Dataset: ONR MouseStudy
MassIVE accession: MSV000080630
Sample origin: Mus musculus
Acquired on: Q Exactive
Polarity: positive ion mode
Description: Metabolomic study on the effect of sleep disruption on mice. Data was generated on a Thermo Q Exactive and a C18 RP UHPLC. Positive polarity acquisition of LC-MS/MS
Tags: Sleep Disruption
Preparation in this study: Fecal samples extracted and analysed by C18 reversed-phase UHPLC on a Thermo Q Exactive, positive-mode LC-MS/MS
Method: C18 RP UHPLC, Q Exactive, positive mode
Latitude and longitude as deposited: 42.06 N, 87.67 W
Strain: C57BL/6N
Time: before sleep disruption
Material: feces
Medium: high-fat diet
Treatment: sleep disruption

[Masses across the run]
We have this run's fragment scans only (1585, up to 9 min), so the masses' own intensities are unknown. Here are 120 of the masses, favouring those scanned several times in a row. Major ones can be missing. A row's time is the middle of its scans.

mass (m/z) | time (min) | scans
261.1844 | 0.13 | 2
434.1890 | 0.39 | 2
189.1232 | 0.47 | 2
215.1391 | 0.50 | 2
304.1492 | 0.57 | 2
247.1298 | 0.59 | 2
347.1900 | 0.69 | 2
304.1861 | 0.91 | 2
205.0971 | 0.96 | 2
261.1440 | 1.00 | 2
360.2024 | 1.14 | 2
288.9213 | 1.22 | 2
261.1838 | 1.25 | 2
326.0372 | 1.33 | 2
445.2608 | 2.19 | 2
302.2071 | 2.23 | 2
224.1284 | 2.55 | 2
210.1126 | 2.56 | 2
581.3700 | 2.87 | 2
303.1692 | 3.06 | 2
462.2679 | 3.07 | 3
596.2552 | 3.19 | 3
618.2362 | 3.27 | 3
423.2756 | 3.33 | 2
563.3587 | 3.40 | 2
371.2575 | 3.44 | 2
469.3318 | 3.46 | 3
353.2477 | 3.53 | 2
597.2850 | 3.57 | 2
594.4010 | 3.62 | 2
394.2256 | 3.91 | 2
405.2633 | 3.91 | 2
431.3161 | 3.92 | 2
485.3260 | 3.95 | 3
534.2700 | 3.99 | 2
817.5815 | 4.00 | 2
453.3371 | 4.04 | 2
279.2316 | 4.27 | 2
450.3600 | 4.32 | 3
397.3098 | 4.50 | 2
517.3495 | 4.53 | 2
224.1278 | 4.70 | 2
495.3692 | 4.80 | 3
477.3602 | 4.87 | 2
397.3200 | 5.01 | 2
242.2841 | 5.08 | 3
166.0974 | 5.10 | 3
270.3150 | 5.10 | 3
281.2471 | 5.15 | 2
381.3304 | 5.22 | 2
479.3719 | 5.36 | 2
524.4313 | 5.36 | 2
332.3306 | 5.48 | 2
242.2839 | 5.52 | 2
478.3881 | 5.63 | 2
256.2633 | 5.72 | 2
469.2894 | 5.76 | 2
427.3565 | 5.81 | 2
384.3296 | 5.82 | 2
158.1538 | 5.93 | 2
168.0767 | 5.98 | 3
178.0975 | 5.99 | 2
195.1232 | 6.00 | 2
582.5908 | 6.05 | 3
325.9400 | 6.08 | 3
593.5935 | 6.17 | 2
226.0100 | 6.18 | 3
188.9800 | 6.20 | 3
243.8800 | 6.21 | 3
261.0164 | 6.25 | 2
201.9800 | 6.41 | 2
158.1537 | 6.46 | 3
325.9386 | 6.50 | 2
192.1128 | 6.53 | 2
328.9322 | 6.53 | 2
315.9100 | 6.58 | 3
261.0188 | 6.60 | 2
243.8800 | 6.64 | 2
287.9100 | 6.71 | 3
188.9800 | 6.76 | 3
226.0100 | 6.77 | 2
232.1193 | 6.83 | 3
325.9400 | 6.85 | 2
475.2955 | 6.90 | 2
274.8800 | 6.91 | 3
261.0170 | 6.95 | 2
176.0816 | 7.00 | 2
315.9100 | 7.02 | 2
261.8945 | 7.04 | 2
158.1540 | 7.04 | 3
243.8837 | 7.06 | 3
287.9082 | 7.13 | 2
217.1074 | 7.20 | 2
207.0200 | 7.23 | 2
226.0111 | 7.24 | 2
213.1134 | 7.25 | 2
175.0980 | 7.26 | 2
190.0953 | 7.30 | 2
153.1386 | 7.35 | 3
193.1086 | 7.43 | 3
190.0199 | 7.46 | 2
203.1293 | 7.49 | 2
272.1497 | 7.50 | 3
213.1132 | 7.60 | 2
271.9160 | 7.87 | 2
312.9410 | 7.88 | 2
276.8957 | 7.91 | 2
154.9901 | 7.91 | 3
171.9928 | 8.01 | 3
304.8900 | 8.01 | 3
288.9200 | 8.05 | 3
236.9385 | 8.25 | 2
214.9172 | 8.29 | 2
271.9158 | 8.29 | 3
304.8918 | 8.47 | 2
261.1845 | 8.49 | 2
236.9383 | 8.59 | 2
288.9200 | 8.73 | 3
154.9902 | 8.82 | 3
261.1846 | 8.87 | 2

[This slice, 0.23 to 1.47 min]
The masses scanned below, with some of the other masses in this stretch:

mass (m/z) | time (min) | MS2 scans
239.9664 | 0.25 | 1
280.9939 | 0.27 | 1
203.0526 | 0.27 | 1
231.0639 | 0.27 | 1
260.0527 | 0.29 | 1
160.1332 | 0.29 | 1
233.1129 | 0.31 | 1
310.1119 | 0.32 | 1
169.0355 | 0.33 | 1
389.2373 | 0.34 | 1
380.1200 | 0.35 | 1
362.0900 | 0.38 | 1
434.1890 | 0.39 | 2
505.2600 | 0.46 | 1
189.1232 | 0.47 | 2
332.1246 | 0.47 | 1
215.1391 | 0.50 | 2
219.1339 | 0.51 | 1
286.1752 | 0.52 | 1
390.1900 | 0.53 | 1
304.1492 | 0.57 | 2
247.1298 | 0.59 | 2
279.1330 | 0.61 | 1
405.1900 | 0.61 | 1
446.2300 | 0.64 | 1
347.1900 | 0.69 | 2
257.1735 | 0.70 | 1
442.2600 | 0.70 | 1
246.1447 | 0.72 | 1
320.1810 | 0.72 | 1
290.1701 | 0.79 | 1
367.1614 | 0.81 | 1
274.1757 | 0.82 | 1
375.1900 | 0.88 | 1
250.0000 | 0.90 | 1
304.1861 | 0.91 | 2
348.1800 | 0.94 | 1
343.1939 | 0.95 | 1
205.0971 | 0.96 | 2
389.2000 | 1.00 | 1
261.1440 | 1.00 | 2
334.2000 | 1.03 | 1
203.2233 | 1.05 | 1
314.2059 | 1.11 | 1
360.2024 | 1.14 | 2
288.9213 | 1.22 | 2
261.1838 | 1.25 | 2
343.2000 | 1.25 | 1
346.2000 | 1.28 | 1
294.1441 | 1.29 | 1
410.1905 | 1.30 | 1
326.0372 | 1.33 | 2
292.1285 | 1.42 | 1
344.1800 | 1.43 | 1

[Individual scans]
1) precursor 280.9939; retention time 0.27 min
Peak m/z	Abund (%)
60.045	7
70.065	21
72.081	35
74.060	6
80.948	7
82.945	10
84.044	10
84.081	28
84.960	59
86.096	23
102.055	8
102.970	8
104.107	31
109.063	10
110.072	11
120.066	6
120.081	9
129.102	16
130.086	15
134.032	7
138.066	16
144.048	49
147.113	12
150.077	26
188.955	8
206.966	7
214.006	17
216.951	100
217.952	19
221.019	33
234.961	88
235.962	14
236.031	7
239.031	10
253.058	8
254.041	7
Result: Low-mass fragments fit 74.060 C3H8NO+, 72.081 C4H10N+, 70.065 C4H8N+, 60.045 C2H6NO+. No formula scored well. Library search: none.

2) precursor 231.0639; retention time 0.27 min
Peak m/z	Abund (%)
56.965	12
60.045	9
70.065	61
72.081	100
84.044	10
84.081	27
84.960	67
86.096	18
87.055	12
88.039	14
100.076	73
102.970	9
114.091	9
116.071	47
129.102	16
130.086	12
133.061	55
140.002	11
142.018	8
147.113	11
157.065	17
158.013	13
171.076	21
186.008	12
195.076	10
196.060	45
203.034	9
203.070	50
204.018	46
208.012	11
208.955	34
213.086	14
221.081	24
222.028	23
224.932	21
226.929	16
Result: Precursor loses CO to 203.070, C2H2O3 to 157.065, C3H9NO2 to 140.002. Low-mass fragments fit 116.071 C5H10NO2+, 86.096 C5H12N+, 84.081 C5H10N+, 72.081 C4H10N+, 70.065 C4H8N+. No formula scored well. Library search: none.

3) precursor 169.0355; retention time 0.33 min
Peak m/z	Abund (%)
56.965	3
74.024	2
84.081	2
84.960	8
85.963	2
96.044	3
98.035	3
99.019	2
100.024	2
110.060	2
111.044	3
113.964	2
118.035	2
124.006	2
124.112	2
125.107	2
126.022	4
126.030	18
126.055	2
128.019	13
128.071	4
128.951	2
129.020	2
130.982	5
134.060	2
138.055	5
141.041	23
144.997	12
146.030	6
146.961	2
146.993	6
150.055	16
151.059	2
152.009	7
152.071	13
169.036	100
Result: Precursor loses NH3 to 152.009, CO to 141.041, HNCO to 126.030. Tentatively Uric acid, O=c1[nH]c(=O)c2[nH]c(O)nc2[nH]1 (C5H4N4O3, [M+H]+).

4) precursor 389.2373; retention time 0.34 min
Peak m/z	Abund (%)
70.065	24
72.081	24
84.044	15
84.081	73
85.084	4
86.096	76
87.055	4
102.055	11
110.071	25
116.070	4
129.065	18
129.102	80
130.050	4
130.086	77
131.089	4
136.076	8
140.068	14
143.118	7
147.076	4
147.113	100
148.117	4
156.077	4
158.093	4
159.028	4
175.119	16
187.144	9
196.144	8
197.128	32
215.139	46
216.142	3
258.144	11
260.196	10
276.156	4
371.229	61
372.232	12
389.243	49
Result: Precursor loses H2O to 371.229. [M+H]+ of C17H32N4O6; a weak lead is glutamylleucyllysine, CC(C)CC(NC(=O)C(N)CCC(=O)O)C(=O)NC(CCCCN)C(=O)O or something close to it.
Ranked candidates for C17H32N4O6 [M+H]+:
  glutamylleucyllysine, CC(C)CC(NC(=O)C(N)CCC(=O)O)C(=O)NC(CCCCN)C(=O)O, p=0.21
  leucylglutamyllysine, CC(C)CC(N)C(=O)NC(CCC(=O)O)C(=O)NC(CCCCN)C(=O)O, p=0.09
  glutamylisoleucyllysine, CCC(C)C(NC(=O)C(N)CCC(=O)O)C(=O)NC(CCCCN)C(=O)O, p=0.06
  IEK, CCC(C)C(N)C(=O)NC(CCC(=O)O)C(=O)NC(CCCCN)C(=O)O, p=0.04
  none of these, p=0.60

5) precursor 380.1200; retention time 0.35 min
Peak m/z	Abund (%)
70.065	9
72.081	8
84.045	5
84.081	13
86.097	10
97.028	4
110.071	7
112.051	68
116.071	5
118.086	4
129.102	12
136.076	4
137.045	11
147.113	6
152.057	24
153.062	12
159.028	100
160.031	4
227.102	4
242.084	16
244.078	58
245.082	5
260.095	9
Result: Low-mass fragments fit 147.113 C6H15N2O2+, 86.097 C5H12N+, 84.081 C5H10N+, 72.081 C4H10N+, 70.065 C4H8N+. No formula scored well. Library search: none.

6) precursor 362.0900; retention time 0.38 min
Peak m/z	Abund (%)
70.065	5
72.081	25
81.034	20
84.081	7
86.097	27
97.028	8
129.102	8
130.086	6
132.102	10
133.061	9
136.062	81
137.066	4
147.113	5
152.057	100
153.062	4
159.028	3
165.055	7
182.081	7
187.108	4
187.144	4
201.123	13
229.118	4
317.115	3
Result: Low-mass fragments fit 86.097 C5H12N+, 84.081 C5H10N+, 72.081 C4H10N+. No formula scored well. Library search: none.

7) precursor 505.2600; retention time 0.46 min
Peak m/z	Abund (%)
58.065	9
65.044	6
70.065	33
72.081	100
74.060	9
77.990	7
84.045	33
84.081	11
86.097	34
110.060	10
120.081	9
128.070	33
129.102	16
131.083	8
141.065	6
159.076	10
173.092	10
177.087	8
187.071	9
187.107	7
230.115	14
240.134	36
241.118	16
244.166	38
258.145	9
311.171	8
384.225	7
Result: Low-mass fragments fit 86.097 C5H12N+, 84.081 C5H10N+, 84.045 C4H6NO+, 72.081 C4H10N+, 70.065 C4H8N+. No formula scored well. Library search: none.

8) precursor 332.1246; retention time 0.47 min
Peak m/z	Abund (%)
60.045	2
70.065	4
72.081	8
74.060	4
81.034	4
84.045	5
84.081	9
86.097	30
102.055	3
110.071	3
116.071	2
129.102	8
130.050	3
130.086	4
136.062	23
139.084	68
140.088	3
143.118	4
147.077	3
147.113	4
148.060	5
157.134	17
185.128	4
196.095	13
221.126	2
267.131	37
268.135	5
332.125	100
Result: Low-mass fragments fit 147.113 C6H15N2O2+, 86.097 C5H12N+, 84.081 C5H10N+, 84.045 C4H6NO+, 72.081 C4H10N+. No formula scored well. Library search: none.

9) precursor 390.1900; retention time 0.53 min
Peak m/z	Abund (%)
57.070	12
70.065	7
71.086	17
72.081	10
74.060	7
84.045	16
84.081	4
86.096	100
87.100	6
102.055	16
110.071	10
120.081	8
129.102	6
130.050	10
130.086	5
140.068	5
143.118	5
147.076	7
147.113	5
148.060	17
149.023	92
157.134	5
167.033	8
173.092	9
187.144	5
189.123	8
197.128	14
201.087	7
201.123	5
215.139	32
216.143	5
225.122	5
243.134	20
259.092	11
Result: Low-mass fragments fit 102.055 C4H8NO2+, 86.096 C5H12N+, 84.045 C4H6NO+, 71.086 C5H11+, 57.070 C4H9+. No formula scored well. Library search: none.

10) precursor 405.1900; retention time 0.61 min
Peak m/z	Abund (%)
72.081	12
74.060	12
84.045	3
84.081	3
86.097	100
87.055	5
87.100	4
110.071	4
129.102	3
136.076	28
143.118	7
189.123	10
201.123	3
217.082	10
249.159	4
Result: Low-mass fragments fit 86.097 C5H12N+, 74.060 C3H8NO+, 72.081 C4H10N+. No formula scored well. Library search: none.

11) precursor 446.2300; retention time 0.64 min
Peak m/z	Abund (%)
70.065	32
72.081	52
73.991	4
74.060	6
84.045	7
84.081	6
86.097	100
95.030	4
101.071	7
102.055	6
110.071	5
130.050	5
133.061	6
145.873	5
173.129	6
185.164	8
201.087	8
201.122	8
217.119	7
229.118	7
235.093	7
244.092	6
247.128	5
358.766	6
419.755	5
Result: Low-mass fragments fit 101.071 C4H9N2O+, 86.097 C5H12N+, 84.045 C4H6NO+, 72.081 C4H10N+, 70.065 C4H8N+. No formula scored well. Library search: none.

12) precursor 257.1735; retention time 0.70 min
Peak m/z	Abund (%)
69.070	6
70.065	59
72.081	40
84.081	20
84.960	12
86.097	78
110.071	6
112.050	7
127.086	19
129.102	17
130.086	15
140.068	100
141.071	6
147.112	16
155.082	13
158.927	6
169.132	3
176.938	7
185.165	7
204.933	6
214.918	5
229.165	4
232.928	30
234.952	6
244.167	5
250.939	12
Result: Low-mass fragments fit 86.097 C5H12N+, 84.081 C5H10N+, 72.081 C4H10N+, 70.065 C4H8N+, 69.070 C5H9+. No formula scored well. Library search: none.

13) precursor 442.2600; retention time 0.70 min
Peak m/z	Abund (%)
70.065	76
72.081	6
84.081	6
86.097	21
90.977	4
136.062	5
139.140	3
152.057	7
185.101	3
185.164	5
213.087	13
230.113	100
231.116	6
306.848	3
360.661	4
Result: Low-mass fragments fit 86.097 C5H12N+, 84.081 C5H10N+, 72.081 C4H10N+, 70.065 C4H8N+. No formula scored well. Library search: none.

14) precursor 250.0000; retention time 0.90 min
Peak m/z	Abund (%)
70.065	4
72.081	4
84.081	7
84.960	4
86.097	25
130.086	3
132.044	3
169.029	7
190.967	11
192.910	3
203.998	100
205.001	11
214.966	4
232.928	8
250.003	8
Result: No formula scored well. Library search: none.

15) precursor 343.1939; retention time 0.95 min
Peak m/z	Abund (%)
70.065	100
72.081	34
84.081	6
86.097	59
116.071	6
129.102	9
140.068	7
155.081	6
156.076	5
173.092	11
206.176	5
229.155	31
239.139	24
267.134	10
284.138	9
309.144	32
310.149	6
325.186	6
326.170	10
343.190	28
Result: Low-mass fragments fit 116.071 C5H10NO2+, 86.097 C5H12N+, 84.081 C5H10N+, 72.081 C4H10N+, 70.065 C4H8N+. Ranked ion formulas (unconfirmed): C13H28N4NaO5+, score 0.34. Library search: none.

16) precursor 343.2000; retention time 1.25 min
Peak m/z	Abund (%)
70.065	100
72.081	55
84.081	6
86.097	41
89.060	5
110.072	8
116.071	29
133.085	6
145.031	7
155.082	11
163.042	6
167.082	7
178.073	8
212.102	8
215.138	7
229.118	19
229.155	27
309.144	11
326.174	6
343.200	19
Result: Ion C15H27N4O5+, likely [M+H]+ of C15H26N4O5; structure open.

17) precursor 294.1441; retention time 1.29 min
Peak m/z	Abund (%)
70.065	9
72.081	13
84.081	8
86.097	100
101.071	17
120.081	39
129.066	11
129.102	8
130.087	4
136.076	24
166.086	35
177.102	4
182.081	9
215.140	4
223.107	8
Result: [M+H]+ of C14H19N3O4; a weak lead is Ala-Gly-Phe, CC(N)C(=O)NCC(=O)NC(Cc1ccccc1)C(=O)O or something close to it.
Ranked candidates for C14H19N3O4 [M+H]+:
  Ala-Gly-Phe, CC(N)C(=O)NCC(=O)NC(Cc1ccccc1)C(=O)O, p=0.36
  none of these, p=0.64

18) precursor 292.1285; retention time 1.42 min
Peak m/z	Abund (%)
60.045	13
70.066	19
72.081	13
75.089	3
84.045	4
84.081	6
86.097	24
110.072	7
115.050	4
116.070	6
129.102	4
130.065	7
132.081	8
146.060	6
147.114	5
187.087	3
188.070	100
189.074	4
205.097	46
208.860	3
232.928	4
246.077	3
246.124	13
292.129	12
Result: Precursor loses CH2O2 to 246.124. Likely NC(CO)C(=O)NC(Cc1c[nH]c2ccccc12)C(=O)O or a close isomer (C14H17N3O4, [M+H]+).

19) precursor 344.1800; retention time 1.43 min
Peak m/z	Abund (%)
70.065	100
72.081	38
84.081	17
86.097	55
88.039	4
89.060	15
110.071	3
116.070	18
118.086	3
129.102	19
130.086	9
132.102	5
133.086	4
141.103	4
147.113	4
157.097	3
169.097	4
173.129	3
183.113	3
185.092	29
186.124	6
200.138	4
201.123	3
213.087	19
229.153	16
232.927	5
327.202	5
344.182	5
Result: Ion C15H26N3O6+, likely [M+H]+ of C15H25N3O6; structure open.

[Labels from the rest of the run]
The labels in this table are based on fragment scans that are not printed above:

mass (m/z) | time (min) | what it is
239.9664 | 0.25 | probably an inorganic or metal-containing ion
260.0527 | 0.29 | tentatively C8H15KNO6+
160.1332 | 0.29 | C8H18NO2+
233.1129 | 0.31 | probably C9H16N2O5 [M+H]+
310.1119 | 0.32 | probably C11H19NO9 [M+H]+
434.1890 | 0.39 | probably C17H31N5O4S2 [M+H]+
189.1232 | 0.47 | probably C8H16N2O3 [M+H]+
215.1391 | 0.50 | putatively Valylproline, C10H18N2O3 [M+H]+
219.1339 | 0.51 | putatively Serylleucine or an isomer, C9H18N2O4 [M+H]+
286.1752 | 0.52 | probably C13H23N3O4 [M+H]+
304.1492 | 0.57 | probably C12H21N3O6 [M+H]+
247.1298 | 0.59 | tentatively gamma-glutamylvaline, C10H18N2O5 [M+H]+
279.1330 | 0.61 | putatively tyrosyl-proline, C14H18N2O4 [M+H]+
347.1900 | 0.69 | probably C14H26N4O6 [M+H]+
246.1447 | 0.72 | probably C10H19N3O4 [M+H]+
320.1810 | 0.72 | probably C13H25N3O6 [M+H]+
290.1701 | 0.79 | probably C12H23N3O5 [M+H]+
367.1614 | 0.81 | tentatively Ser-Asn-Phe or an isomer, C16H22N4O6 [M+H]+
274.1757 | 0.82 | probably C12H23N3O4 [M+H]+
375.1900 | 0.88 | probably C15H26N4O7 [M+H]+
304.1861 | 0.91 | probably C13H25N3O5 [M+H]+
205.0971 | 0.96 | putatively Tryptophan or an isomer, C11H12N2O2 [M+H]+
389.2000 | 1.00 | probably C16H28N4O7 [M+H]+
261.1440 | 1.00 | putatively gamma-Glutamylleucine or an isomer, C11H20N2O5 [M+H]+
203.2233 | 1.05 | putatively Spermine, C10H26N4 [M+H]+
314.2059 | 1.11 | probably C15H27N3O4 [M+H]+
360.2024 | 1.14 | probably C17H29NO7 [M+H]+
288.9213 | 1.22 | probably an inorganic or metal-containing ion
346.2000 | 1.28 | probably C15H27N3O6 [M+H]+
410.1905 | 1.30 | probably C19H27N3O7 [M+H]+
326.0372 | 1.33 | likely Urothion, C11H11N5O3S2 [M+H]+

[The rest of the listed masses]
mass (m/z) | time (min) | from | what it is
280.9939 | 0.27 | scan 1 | unknown
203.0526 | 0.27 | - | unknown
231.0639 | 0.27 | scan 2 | unknown
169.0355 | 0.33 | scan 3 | tentatively Uric acid, C5H4N4O3 [M+H]+
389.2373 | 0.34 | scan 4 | tentatively glutamylleucyllysine or an isomer, C17H32N4O6 [M+H]+
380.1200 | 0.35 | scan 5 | unknown
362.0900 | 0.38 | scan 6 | unknown
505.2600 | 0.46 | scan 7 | unknown
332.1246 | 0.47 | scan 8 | unknown
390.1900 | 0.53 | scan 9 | unknown
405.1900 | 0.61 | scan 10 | unknown
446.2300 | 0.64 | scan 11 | unknown
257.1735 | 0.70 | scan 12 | unknown
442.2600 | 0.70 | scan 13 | unknown
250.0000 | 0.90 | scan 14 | unknown
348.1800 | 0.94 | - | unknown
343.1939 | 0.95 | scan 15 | unknown
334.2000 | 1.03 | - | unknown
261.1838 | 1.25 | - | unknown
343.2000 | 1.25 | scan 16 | probably C15H26N4O5 [M+H]+
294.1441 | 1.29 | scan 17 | tentatively Ala-Gly-Phe or an isomer, C14H19N3O4 [M+H]+
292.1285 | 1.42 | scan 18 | likely NC(CO)C(=O)NC(Cc1c[nH]c2ccccc12)C(=O)O or an isomer, C14H17N3O4 [M+H]+
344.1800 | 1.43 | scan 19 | probably C15H25N3O6 [M+H]+